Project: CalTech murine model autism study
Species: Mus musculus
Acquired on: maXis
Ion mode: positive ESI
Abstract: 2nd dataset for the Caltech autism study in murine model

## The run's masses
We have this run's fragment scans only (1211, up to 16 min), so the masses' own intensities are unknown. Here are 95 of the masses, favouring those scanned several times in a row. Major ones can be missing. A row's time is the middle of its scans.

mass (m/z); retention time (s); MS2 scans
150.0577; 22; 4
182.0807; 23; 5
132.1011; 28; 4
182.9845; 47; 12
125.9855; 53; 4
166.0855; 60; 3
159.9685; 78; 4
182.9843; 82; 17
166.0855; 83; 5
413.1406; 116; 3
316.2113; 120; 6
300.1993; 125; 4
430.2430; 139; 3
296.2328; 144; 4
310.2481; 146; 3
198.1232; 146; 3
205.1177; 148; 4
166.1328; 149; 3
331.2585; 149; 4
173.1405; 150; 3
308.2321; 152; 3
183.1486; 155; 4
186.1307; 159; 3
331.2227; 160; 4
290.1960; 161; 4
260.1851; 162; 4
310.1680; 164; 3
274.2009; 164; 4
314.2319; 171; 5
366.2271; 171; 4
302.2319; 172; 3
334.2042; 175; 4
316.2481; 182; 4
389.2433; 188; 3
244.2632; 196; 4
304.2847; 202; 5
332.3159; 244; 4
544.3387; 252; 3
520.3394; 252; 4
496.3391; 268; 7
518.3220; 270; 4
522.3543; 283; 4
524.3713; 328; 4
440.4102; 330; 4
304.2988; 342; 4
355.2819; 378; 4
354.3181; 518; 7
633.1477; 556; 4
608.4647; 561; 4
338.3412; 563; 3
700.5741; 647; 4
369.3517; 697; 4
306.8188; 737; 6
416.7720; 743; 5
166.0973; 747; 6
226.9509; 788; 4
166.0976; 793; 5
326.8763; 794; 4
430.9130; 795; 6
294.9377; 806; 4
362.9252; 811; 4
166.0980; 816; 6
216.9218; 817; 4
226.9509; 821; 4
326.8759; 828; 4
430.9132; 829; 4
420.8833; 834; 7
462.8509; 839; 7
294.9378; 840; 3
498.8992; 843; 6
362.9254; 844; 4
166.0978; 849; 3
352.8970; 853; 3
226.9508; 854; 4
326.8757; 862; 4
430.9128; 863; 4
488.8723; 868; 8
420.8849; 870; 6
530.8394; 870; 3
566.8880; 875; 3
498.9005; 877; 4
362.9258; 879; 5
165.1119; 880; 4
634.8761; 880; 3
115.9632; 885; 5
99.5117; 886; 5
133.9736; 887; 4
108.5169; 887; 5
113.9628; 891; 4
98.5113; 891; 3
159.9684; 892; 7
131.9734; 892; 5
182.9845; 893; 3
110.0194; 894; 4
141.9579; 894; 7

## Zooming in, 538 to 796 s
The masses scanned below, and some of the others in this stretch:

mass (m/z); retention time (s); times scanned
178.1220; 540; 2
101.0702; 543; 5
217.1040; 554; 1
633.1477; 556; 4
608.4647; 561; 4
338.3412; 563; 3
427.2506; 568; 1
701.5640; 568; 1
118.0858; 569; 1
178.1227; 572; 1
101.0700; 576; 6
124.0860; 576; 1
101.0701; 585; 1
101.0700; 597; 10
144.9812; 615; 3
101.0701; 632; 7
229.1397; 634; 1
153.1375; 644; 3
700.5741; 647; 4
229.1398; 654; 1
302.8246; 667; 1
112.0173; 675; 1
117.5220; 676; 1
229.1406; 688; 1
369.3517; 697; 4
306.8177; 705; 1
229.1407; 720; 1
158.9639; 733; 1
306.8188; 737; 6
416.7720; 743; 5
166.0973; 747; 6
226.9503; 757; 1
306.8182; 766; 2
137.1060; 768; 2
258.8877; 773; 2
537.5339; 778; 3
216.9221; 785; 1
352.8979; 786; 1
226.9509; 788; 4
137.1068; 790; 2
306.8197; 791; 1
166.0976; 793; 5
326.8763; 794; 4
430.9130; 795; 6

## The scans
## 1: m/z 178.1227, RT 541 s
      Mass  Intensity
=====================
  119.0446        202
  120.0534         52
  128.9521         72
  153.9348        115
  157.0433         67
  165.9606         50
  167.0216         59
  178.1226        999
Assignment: Ion formula probably C11H16NO+.

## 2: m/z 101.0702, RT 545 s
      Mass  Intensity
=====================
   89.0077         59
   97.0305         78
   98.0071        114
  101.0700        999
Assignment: Ion formula probably C4H9N2O+. This scan alone may not settle the call.

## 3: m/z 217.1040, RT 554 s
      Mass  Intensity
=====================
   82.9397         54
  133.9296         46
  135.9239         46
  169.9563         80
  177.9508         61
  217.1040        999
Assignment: Reads as inorganic or metal-containing ion. This scan alone may not settle the call.

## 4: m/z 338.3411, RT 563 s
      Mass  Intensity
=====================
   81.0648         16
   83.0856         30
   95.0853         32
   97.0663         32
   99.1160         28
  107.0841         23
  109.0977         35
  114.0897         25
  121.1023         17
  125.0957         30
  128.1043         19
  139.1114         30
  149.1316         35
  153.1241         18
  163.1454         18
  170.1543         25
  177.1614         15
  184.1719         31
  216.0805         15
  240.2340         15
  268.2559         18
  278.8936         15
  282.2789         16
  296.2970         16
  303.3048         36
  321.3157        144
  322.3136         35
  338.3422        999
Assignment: Tentatively the lipid FA 22:1 amide (C22H43NO, [M+H]+).
Peaks:
m/z 83.0856 C6H11+
m/z 95.0853 C7H11+
m/z 99.1160 C7H15+
m/z 107.0841 C8H11+
m/z 125.0957 C8H13O+
m/z 139.1114 C9H15O+
m/z 149.1316 C11H17+
m/z 170.1543 C10H20NO+
m/z 282.2789 C18H36NO+ (C4H8 lost)
m/z 303.3048 C22H39+ (H2O + NH3 lost)
m/z 321.3157 C22H41O+ (NH3 lost)
m/z 338.3422 C22H44NO+ precursor

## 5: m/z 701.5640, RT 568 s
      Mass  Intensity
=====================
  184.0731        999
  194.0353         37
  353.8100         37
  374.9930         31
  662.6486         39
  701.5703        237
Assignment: Ion C39H78N2O6P+, likely [M+H]+ of C39H77N2O6P; structure open. This scan alone may not settle the call.
Peaks:
m/z 184.0731 C5H15NO4P+

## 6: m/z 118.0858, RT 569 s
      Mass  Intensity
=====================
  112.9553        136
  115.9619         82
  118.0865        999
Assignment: Ion formula probably C5H12NO2+.

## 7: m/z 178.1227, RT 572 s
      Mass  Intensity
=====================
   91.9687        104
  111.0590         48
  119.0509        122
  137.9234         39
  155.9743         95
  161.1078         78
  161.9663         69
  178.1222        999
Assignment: Ion formula probably C11H16NO+. This scan alone may not settle the call.

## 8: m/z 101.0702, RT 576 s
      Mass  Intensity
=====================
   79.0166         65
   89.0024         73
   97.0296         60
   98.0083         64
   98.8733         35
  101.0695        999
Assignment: Ion formula probably C4H9N2O+. This scan alone may not settle the call.

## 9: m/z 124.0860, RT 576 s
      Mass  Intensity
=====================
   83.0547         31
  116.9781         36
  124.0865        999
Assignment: Composition C6H10N3+; not identified further. This scan alone may not settle the call.

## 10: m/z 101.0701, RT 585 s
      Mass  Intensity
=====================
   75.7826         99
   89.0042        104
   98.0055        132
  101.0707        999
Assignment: Ion formula probably C4H9N2O+. This scan alone may not settle the call.

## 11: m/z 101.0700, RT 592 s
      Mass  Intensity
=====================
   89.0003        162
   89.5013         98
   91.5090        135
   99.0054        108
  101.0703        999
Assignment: Ion formula probably C4H9N2O+. This scan alone may not settle the call.

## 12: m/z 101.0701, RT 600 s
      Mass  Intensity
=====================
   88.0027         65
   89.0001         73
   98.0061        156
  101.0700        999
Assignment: Ion formula probably C4H9N2O+. This scan alone may not settle the call.

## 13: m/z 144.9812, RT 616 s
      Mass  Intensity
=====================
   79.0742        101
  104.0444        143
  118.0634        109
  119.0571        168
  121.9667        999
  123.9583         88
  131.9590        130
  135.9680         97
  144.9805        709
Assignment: Ion formula probably C2H7ClO3P+. This scan alone may not settle the call. Much of the strong signal is not assigned to this ion.

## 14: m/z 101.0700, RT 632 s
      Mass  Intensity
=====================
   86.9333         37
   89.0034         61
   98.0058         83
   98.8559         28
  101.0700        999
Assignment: Ion formula probably C4H9N2O+. This scan alone may not settle the call.

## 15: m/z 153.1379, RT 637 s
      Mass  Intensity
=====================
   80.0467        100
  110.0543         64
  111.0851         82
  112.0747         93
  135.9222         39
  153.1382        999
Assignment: Ion formula probably C9H17N2+. This scan alone may not settle the call.

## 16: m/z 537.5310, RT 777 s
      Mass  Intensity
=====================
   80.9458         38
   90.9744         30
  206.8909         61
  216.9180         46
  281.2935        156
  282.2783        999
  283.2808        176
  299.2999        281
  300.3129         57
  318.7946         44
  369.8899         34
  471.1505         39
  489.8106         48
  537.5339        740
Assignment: Tentatively N-[2-(hexadecanoylamino)ethyl]hexadecanamide, CCCCCCCCCCCCCCCC(=O)NCCNC(=O)CCCCCCCCCCCCCCC or a related isomer (C34H68N2O2, [M+H]+). Class: Fatty Acyls. This scan alone may not settle the call.
Peaks:
m/z 281.2935 C18H37N2+
m/z 282.2783 C18H36NO+
m/z 537.5339 C34H69N2O2+ precursor

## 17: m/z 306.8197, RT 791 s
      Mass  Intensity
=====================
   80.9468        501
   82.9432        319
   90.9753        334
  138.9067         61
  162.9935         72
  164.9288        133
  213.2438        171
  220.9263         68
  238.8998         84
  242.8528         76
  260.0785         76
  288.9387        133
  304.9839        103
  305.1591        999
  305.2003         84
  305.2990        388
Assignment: Reads as inorganic or metal-containing ion. This scan alone may not settle the call.

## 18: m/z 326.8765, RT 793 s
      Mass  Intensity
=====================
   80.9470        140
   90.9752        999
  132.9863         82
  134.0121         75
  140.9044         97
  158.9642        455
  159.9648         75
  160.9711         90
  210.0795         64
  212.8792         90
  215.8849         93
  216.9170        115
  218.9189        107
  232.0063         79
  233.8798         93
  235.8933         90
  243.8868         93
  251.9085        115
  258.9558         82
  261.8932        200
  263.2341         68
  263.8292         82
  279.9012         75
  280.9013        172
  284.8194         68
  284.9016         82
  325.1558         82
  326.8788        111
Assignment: Reads as inorganic or metal-containing ion. This scan alone may not settle the call.

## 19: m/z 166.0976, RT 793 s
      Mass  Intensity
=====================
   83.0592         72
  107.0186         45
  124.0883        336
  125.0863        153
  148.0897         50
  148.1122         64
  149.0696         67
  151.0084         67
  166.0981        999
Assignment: Ion formula probably C8H12N3O+. This scan alone may not settle the call.

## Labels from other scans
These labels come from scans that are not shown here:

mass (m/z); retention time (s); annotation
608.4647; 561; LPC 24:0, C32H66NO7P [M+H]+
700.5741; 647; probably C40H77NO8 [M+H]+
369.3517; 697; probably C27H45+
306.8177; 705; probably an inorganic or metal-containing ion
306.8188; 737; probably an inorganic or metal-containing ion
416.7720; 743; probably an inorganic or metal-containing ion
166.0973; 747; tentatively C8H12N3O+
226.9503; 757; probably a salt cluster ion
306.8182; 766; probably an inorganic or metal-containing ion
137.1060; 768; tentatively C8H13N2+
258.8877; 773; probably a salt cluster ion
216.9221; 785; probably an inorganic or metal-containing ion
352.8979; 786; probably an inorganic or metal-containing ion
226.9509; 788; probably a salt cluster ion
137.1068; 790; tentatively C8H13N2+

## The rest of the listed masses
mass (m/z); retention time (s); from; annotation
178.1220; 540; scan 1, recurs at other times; tentatively C11H16NO+ (perhaps background, or a peak's tail)
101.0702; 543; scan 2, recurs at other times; tentatively C4H9N2O+ (perhaps background, or a peak's tail)
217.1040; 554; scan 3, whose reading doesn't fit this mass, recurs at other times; unassigned (perhaps background, or a peak's tail)
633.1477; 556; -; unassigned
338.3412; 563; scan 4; tentatively FA 22:1 amide, C22H43NO [M+H]+, usually a lab contaminant
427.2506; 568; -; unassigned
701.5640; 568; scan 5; probably C39H77N2O6P [M+H]+
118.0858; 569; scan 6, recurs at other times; tentatively C5H12NO2+ (perhaps background, or a peak's tail)
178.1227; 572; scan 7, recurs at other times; tentatively C11H16NO+ (perhaps background, or a peak's tail)
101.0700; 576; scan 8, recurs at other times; tentatively C4H9N2O+ (perhaps background, or a peak's tail)
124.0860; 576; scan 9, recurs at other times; probably C6H10N3+ (perhaps background, or a peak's tail)
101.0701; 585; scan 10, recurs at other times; tentatively C4H9N2O+ (perhaps background, or a peak's tail)
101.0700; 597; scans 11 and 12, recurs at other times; tentatively C4H9N2O+ (perhaps background, or a peak's tail)
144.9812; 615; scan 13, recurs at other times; tentatively C2H7ClO3P+ (the spectrum may be mixed) (perhaps background, or a peak's tail)
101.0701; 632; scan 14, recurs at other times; tentatively C4H9N2O+ (perhaps background, or a peak's tail)
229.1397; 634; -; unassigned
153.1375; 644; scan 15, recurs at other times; tentatively C9H17N2+ (perhaps background, or a peak's tail)
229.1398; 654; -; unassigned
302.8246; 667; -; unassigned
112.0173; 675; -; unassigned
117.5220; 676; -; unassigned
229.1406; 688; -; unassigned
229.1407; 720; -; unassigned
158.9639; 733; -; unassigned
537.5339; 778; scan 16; tentatively N-[2-(hexadecanoylamino)ethyl]hexadecanamide or an isomer, C34H68N2O2 [M+H]+, usually a lab contaminant
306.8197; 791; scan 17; probably an inorganic or metal-containing ion
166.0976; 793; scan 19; tentatively C8H12N3O+
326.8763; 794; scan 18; probably an inorganic or metal-containing ion
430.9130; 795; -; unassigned